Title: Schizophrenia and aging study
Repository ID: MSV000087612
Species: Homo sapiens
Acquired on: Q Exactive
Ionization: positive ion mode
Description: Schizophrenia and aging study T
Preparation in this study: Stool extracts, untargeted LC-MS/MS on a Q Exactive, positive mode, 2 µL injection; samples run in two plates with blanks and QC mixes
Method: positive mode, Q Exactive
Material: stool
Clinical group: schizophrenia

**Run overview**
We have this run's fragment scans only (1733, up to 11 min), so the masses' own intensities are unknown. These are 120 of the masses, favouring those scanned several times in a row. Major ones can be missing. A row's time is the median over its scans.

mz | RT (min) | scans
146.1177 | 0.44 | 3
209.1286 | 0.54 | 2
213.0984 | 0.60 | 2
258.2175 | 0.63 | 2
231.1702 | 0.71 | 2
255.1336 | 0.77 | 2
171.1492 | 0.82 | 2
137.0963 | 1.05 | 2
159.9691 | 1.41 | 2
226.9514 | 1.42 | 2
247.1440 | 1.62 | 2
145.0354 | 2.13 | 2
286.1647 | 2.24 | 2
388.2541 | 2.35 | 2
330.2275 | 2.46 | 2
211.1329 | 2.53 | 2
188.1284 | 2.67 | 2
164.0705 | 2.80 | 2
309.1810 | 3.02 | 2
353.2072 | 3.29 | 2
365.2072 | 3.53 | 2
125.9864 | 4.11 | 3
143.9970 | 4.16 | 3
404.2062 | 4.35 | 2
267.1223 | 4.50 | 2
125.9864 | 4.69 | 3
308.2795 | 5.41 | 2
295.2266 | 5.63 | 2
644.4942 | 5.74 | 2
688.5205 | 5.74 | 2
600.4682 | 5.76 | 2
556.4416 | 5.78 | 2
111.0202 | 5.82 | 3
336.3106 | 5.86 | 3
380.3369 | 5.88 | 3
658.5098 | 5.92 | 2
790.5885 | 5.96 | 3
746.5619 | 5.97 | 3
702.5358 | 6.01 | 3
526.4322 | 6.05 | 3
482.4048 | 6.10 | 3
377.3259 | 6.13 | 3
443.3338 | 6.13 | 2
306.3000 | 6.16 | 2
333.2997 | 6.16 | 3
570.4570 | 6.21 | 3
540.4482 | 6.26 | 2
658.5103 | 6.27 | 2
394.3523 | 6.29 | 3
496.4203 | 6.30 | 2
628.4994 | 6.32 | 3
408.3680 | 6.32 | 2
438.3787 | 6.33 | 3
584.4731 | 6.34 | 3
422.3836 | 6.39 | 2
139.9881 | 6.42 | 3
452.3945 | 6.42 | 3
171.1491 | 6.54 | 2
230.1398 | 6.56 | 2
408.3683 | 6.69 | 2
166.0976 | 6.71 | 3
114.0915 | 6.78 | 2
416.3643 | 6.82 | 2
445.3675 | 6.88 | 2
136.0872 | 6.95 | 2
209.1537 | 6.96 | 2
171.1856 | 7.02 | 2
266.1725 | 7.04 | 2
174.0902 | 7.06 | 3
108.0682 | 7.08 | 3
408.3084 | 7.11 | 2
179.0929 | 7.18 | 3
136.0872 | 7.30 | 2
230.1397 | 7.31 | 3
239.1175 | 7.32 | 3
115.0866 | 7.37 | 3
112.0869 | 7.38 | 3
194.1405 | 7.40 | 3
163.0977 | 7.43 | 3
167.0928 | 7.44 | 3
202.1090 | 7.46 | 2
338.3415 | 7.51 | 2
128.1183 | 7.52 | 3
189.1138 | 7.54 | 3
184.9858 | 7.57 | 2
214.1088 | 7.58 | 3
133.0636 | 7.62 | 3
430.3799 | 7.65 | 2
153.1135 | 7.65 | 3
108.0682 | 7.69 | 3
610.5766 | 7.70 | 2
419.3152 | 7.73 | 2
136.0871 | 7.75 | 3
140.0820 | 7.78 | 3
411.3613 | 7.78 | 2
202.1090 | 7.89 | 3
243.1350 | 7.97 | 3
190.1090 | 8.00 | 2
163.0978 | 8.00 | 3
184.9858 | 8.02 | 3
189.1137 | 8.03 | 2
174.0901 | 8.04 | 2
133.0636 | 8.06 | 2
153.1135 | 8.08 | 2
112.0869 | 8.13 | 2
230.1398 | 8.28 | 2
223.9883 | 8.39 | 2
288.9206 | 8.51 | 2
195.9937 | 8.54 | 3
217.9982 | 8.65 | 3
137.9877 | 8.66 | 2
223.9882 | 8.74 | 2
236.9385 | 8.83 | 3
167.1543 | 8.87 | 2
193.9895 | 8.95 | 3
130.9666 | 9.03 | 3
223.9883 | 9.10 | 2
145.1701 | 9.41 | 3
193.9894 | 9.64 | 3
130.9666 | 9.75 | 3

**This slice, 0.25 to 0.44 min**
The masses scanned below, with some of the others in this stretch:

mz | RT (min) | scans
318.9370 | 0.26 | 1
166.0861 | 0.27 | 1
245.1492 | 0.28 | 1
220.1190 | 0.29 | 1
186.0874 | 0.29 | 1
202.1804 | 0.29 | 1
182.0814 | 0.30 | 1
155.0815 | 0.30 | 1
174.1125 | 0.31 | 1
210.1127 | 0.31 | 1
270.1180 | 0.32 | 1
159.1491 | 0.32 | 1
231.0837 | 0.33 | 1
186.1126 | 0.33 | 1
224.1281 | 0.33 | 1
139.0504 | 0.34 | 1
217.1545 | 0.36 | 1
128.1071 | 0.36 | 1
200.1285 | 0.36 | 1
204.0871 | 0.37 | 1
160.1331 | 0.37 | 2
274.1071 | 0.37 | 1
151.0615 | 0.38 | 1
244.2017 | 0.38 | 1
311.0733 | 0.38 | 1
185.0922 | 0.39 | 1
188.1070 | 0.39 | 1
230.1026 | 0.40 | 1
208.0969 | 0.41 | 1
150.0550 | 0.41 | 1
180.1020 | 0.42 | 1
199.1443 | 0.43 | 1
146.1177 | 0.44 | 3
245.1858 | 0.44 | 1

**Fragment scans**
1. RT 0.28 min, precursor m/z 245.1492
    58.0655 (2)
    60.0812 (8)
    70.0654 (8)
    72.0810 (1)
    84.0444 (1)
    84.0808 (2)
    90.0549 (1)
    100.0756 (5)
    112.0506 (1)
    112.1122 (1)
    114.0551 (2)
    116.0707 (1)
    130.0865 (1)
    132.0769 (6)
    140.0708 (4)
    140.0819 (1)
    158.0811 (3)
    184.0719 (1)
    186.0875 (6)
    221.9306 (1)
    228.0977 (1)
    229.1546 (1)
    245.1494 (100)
The ion is C11H21N2O4+.
Peaks:
  m/z 245.1494 C11H21N2O4+ precursor
  m/z 158.0811 C7H12NO3+
  m/z 140.0708 C7H10NO2+
  m/z 130.0865 C6H12NO2+
  m/z 116.0707 C5H10NO2+
  m/z 114.0551 C5H8NO2+
  m/z 112.1122 C7H14N+
  m/z 100.0756 C5H10NO+
  m/z 90.0549 C3H8NO2+
  m/z 84.0808 C5H10N+
  m/z 84.0444 C4H6NO+
  m/z 72.0810 C4H10N+
  m/z 70.0654 C4H8N+
  m/z 60.0812 C3H10N+
  m/z 58.0655 C3H8N+

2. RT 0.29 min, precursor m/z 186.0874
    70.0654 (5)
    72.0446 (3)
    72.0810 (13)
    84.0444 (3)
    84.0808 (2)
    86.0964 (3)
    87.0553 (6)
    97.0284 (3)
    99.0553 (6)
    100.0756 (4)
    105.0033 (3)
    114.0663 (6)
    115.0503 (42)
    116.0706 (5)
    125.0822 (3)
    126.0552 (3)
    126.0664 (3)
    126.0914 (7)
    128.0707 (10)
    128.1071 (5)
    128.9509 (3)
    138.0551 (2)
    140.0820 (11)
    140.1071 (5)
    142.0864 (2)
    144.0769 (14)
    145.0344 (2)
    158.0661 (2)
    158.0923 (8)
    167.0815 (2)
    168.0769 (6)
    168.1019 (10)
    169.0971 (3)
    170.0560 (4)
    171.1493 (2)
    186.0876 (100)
Tentative composition C7H12N3O3+.
Peaks:
  m/z 186.0876 C7H12N3O3+ precursor
  m/z 170.0560 C6H8N3O3+
  m/z 168.0769 C7H10N3O2+
  m/z 158.0923 C6H12N3O2+
  m/z 144.0769 C5H10N3O2+
  m/z 140.0820 C6H10N3O+
  m/z 128.0707 C6H10NO2+
  m/z 126.0664 C5H8N3O+
  m/z 126.0552 C6H8NO2+
  m/z 116.0706 C5H10NO2+
  m/z 115.0503 C4H7N2O2+
  m/z 114.0663 C4H8N3O+
  m/z 100.0756 C5H10NO+
  m/z 99.0553 C4H7N2O+
  m/z 97.0284 C5H5O2+
  m/z 87.0553 C3H7N2O+
  m/z 86.0964 C5H12N+
  m/z 84.0808 C5H10N+
  m/z 84.0444 C4H6NO+
  m/z 72.0810 C4H10N+
  m/z 72.0446 C3H6NO+
  m/z 70.0654 C4H8N+

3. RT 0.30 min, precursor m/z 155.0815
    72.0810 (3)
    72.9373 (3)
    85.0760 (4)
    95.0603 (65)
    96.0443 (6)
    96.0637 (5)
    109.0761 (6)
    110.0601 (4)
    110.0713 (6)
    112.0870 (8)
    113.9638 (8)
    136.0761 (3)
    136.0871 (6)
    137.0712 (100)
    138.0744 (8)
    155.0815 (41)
Likely formula C7H10N2O2 ([M+H]+, ion C7H11N2O2+).
Peaks:
  m/z 155.0815 C7H11N2O2+ precursor
  m/z 137.0712 C7H9N2O+
  m/z 109.0761 C6H9N2+
  m/z 96.0443 C5H6NO+
  m/z 95.0603 C5H7N2+
Possible structures for C7H10N2O2 [M+H]+ (probability):
  3-(1-methylimidazol-4-yl)propanoic acid, Cn1cnc(CCC(=O)O)c1: 13%
  none of these: 87%

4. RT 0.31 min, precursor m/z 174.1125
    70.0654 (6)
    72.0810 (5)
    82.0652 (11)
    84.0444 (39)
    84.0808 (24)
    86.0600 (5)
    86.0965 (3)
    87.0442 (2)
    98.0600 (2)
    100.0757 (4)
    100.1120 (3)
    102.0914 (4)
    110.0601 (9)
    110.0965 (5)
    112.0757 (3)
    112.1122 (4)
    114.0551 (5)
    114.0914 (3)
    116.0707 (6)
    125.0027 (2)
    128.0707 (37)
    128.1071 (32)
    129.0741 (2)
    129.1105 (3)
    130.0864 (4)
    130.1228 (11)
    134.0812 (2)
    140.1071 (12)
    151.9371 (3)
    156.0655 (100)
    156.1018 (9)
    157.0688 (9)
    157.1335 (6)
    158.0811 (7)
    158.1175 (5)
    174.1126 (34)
Likely formula C8H15NO3 ([M+H]+, ion C8H16NO3+).
Peaks:
  m/z 174.1126 C8H16NO3+ precursor
  m/z 158.0811 C7H12NO3+
  m/z 156.1018 C8H14NO2+
  m/z 130.1228 C7H16NO+
  m/z 128.1071 C7H14NO+
  m/z 128.0707 C6H10NO2+
  m/z 116.0707 C5H10NO2+
  m/z 114.0551 C5H8NO2+
  m/z 112.1122 C7H14N+
  m/z 110.0965 C7H12N+
  m/z 110.0601 C6H8NO+
  m/z 100.0757 C5H10NO+
  m/z 86.0600 C4H8NO+
  m/z 84.0808 C5H10N+
  m/z 84.0444 C4H6NO+
  m/z 82.0652 C5H8N+
  m/z 72.0810 C4H10N+
  m/z 70.0654 C4H8N+

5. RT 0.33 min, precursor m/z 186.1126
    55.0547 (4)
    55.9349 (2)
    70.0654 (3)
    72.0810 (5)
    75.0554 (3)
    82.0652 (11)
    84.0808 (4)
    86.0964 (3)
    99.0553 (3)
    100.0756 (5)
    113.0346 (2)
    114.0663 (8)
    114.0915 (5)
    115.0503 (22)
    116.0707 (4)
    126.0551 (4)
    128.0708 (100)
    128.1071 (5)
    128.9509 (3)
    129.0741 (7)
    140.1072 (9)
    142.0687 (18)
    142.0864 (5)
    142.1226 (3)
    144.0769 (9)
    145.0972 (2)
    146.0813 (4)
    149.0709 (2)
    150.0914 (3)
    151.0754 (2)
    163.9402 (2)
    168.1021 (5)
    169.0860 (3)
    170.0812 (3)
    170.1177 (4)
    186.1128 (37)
Likely formula C9H15NO3 ([M+H]+, ion C9H16NO3+). Likely class: Carboxylic acids and derivatives.
Peaks:
  m/z 186.1128 C9H16NO3+ precursor
  m/z 168.1021 C9H14NO2+
  m/z 142.0864 C7H12NO2+
  m/z 140.1072 C8H14NO+
  m/z 128.1071 C7H14NO+
  m/z 128.0708 C6H10NO2+
  m/z 114.0915 C6H12NO+
  m/z 100.0756 C5H10NO+
  m/z 82.0652 C5H8N+
  m/z 72.0810 C4H10N+

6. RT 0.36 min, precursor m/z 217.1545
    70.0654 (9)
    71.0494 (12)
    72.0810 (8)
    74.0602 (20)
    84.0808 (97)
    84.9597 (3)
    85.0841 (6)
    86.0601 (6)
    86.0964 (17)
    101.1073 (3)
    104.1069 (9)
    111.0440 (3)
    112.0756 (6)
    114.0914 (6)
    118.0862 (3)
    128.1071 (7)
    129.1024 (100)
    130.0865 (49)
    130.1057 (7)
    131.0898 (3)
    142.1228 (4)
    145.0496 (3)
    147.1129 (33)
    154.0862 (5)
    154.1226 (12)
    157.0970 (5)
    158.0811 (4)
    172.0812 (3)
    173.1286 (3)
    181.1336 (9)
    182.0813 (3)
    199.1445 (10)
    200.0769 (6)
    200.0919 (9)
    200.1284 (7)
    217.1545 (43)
Formula C10H20N2O3, ion [M+H]+. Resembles Lys-C4:0 (CCCC(=O)NC(CCCCN)C(=O)O) but not peak for peak; possibly an isomer. Ambiguous: C4:0 N-Acyl Lysine (CCCC(=O)NCCCCC(N)C(=O)O) fits too.
Peaks:
  m/z 217.1545 C10H21N2O3+ precursor
  m/z 200.1284 C10H18NO3+
  m/z 199.1445 C10H19N2O2+
  m/z 181.1336 C10H17N2O+
  m/z 154.1226 C9H16NO+
  m/z 147.1129 C6H15N2O2+
  m/z 130.0865 C6H12NO2+
  m/z 129.1024 C6H13N2O+
  m/z 112.0756 C6H10NO+
  m/z 101.1073 C5H13N2+
  m/z 86.0964 C5H12N+
  m/z 84.0808 C5H10N+
  m/z 74.0602 C3H8NO+
  m/z 72.0810 C4H10N+
  m/z 71.0494 C4H7O+
  m/z 70.0654 C4H8N+

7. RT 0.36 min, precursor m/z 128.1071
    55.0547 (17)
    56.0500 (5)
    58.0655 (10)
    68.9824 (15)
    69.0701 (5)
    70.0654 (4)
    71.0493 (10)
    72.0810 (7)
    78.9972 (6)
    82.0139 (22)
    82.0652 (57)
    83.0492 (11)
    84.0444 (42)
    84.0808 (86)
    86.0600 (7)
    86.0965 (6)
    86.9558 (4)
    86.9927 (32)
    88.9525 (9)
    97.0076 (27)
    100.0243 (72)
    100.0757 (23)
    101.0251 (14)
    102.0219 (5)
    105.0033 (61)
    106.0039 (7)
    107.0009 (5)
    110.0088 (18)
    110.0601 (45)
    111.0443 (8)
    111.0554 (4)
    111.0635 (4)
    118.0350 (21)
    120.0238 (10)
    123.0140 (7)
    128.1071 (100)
The ion is C7H14NO+. This scan alone may not settle the call.

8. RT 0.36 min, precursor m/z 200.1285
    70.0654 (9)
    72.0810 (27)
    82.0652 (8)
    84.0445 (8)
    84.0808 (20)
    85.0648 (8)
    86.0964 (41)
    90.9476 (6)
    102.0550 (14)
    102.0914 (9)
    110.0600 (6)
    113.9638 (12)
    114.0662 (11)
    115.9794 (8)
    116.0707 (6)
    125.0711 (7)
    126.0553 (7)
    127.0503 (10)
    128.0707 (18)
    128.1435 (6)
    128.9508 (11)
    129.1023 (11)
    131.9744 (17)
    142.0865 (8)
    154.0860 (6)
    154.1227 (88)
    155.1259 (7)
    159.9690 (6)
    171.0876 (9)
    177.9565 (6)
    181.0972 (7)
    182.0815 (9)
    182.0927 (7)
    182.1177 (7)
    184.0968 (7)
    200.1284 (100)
Elutes with scan 6, and the two masses fit one molecule, C10H20N2O3, as [M+H]+ there and [M+H-NH3]+ here. That would make the ion C10H18NO3+.
Peaks:
  m/z 200.1284 C10H18NO3+ precursor
  m/z 184.0968 C9H14NO3+
  m/z 182.1177 C10H16NO2+
  m/z 154.1227 C9H16NO+
  m/z 154.0860 C8H12NO2+
  m/z 142.0865 C7H12NO2+
  m/z 128.1435 C8H18N+
  m/z 128.0707 C6H10NO2+
  m/z 126.0553 C6H8NO2+
  m/z 116.0707 C5H10NO2+
  m/z 110.0600 C6H8NO+
  m/z 102.0914 C5H12NO+
  m/z 102.0550 C4H8NO2+
  m/z 86.0964 C5H12N+
  m/z 85.0648 C5H9O+
  m/z 84.0808 C5H10N+
  m/z 84.0445 C4H6NO+
  m/z 82.0652 C5H8N+
  m/z 72.0810 C4H10N+
  m/z 70.0654 C4H8N+

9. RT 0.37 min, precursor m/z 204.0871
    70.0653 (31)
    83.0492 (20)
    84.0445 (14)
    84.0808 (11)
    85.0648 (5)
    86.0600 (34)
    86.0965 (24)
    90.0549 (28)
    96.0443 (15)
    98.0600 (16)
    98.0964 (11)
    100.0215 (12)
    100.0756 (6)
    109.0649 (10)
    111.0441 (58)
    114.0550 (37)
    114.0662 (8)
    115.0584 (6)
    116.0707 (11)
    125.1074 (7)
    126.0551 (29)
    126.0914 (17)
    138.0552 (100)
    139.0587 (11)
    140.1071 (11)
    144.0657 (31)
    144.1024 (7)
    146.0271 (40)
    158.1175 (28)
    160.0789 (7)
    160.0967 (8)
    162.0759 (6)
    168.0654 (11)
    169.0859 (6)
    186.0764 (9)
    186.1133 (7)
The ion is C8H14NO5+.
Peaks:
  m/z 186.0764 C8H12NO4+
  m/z 168.0654 C8H10NO3+
  m/z 162.0759 C6H12NO4+
  m/z 160.0967 C7H14NO3+
  m/z 144.0657 C6H10NO3+
  m/z 138.0552 C7H8NO2+
  m/z 126.0914 C7H12NO+
  m/z 126.0551 C6H8NO2+
  m/z 116.0707 C5H10NO2+
  m/z 114.0550 C5H8NO2+
  m/z 111.0441 C6H7O2+
  m/z 109.0649 C7H9O+
  m/z 100.0756 C5H10NO+
  m/z 98.0964 C6H12N+
  m/z 98.0600 C5H8NO+
  m/z 96.0443 C5H6NO+
  m/z 90.0549 C3H8NO2+
  m/z 86.0965 C5H12N+
  m/z 86.0600 C4H8NO+
  m/z 85.0648 C5H9O+
  m/z 84.0808 C5H10N+
  m/z 84.0445 C4H6NO+
  m/z 83.0492 C5H7O+
  m/z 70.0653 C4H8N+
Possible structures for C8H13NO5 [M+H]+ (probability):
  N2-Acetyl-aminoadipate, CC(=O)NC(CCCC(=O)O)C(=O)O: 5%
  CC(=O)NC1C2OCC(O2)C(O)C1O: 4%
  CC(=O)NC1C(O)OC2COC1C2O: 3%
  none of these: 88%

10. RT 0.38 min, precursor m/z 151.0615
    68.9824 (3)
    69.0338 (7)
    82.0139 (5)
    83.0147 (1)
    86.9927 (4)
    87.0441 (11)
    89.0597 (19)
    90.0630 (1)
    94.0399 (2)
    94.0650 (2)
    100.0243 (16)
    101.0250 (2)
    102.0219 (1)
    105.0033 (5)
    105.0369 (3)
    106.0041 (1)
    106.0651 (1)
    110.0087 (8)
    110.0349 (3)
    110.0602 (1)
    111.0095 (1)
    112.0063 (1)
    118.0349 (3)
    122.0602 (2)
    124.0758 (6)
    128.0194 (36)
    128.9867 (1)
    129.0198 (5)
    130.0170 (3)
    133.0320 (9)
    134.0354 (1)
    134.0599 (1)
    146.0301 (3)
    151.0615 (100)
Tentative composition C5H12NO2S+. The selected precursor is its M+1 isotope peak.

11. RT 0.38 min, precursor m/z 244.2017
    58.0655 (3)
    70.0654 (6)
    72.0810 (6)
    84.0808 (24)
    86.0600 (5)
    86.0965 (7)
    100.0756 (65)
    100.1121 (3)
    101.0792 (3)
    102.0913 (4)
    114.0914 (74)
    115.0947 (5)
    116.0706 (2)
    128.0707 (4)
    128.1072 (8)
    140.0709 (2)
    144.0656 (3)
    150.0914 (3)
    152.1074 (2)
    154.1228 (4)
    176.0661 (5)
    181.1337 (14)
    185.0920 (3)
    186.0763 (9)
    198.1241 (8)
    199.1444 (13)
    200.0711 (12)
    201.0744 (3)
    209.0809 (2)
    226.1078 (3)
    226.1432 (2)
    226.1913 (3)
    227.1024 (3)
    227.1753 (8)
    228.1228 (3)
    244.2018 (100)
The ion is C12H26N3O2+. Likely class: Carboxylic acids and derivatives.
Peaks:
  m/z 244.2018 C12H26N3O2+ precursor
  m/z 227.1753 C12H23N2O2+
  m/z 199.1444 C10H19N2O2+
  m/z 181.1337 C10H17N2O+
  m/z 154.1228 C9H16NO+
  m/z 128.1072 C7H14NO+
  m/z 128.0707 C6H10NO2+
  m/z 114.0914 C6H12NO+
  m/z 102.0913 C5H12NO+
  m/z 100.0756 C5H10NO+
  m/z 86.0965 C5H12N+
  m/z 86.0600 C4H8NO+
  m/z 84.0808 C5H10N+
  m/z 72.0810 C4H10N+
  m/z 70.0654 C4H8N+

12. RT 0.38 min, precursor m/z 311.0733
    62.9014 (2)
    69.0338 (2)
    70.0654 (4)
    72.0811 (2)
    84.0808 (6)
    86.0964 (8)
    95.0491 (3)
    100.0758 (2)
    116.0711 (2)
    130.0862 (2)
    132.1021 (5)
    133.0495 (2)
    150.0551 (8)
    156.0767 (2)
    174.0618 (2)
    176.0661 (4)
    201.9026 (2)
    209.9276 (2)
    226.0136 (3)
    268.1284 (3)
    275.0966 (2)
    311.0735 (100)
Neutral losses: HCl to 275.0966. Small ions: 156.0767 C6H10N3O2+, 133.0495 C5H9O4+, 130.0862 C6H12NO2+, 100.0758 C5H10NO+, 95.0491 C6H7O+, 86.0964 C5H12N+, 84.0808 C5H10N+, 72.0811 C4H10N+, 70.0654 C4H8N+, 69.0338 C4H5O+.

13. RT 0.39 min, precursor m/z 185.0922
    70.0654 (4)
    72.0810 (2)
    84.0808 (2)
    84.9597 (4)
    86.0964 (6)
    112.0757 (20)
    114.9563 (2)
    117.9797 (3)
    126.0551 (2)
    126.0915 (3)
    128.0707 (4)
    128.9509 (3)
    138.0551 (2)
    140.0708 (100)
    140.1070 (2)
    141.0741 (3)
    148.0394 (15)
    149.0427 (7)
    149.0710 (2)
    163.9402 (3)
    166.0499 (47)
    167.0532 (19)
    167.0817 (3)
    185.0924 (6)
The ion is C8H13N2O3+.
Peaks:
  m/z 185.0924 C8H13N2O3+ precursor
  m/z 140.0708 C7H10NO2+
  m/z 128.0707 C6H10NO2+
  m/z 112.0757 C6H10NO+
  m/z 86.0964 C5H12N+
  m/z 70.0654 C4H8N+

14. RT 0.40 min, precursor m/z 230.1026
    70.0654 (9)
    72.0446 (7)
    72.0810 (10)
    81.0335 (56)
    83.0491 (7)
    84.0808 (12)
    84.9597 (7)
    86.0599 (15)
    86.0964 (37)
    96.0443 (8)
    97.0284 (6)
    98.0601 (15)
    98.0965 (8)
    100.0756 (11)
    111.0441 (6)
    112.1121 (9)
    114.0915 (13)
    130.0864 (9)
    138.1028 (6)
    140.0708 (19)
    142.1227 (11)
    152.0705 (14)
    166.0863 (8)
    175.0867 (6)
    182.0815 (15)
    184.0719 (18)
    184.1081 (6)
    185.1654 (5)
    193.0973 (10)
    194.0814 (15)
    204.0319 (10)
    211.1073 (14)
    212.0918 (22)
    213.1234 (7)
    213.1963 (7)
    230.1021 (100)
C10H16NO5+ fits the precursor's mass; [M+H]+ of C10H15NO5. Structure not assigned.
Peaks:
  m/z 230.1021 C10H16NO5+ precursor
  m/z 212.0918 C10H14NO4+
  m/z 194.0814 C10H12NO3+
  m/z 182.0815 C9H12NO3+
  m/z 166.0863 C9H12NO2+
  m/z 152.0705 C8H10NO2+
  m/z 142.1227 C8H16NO+
  m/z 140.0708 C7H10NO2+
  m/z 130.0864 C6H12NO2+
  m/z 114.0915 C6H12NO+
  m/z 112.1121 C7H14N+
  m/z 111.0441 C6H7O2+
  m/z 100.0756 C5H10NO+
  m/z 98.0965 C6H12N+
  m/z 98.0601 C5H8NO+
  m/z 97.0284 C5H5O2+
  m/z 96.0443 C5H6NO+
  m/z 86.0964 C5H12N+
  m/z 86.0599 C4H8NO+
  m/z 84.0808 C5H10N+
  m/z 83.0491 C5H7O+
  m/z 81.0335 C5H5O+
  m/z 72.0810 C4H10N+
  m/z 72.0446 C3H6NO+
  m/z 70.0654 C4H8N+

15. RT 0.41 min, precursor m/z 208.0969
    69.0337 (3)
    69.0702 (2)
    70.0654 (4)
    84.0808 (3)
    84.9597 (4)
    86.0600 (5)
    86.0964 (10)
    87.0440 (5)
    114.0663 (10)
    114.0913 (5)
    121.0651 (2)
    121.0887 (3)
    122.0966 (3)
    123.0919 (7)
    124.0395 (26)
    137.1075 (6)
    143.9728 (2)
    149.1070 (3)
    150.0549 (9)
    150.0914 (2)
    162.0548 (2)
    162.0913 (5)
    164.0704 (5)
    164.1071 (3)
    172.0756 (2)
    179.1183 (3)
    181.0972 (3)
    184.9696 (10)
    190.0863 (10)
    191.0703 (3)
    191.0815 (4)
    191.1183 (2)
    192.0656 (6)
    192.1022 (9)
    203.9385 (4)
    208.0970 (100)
The ion is C11H14NO3+.
Peaks:
  m/z 208.0970 C11H14NO3+ precursor
  m/z 192.0656 C10H10NO3+
  m/z 191.0703 C11H11O3+
  m/z 190.0863 C11H12NO2+
  m/z 172.0756 C11H10NO+
  m/z 164.1071 C10H14NO+
  m/z 164.0704 C9H10NO2+
  m/z 162.0913 C10H12NO+
  m/z 162.0548 C9H8NO2+
  m/z 150.0914 C9H12NO+
  m/z 150.0549 C8H8NO2+
  m/z 124.0395 C6H6NO2+
  m/z 122.0966 C8H12N+
  m/z 121.0887 C8H11N+•
  m/z 121.0651 C8H9O+
  m/z 87.0440 C4H7O2+
  m/z 86.0600 C4H8NO+
  m/z 84.0808 C5H10N+
  m/z 70.0654 C4H8N+
  m/z 69.0702 C5H9+
  m/z 69.0337 C4H5O+

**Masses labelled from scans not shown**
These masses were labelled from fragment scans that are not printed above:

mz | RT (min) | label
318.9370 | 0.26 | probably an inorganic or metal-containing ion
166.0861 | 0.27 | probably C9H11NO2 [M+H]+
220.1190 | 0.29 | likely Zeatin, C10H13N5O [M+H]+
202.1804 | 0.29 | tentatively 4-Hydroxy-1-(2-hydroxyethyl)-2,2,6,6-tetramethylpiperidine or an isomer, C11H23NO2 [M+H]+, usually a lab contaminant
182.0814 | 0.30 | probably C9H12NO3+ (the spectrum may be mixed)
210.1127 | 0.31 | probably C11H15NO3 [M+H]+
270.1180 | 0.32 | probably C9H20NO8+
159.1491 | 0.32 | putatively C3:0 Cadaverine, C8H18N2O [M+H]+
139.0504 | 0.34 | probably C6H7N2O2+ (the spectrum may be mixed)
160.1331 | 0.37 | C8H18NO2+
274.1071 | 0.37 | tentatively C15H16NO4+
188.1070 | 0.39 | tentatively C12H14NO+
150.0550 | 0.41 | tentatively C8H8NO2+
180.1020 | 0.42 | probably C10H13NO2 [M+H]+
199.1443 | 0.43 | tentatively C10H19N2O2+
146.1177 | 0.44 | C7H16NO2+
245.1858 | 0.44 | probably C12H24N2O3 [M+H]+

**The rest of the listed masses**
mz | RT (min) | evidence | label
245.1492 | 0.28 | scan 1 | C11H21N2O4+
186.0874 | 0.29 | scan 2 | tentatively C7H12N3O3+
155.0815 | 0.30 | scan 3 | probably C7H10N2O2 [M+H]+
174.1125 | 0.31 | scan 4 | probably C8H15NO3 [M+H]+
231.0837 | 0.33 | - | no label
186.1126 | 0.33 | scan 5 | probably C9H15NO3 [M+H]+
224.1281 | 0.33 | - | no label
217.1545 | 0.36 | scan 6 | tentatively Lys-C4:0 or an isomer, C10H20N2O3 [M+H]+
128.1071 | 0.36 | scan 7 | probably C7H14NO+
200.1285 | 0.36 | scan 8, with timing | probably [M+H-NH3]+ of the molecule that gives 217.1545 (tentatively Lys-C4:0 or an isomer)
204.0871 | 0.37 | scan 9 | C8H14NO5+
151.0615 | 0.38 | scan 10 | perhaps an isotope peak of C5H12NO2S+
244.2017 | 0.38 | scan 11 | C12H26N3O2+
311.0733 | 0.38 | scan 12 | no label
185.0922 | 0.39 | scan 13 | C8H13N2O3+
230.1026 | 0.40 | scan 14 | probably C10H15NO5 [M+H]+
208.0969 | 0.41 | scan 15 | C11H14NO3+

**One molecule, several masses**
- At 0.36 min, 2 masses probably come from one molecule, tentatively Lys-C4:0 or an isomer (C10H20N2O3): 217.1545 [M+H]+ and 200.1285 [M+H-NH3]+.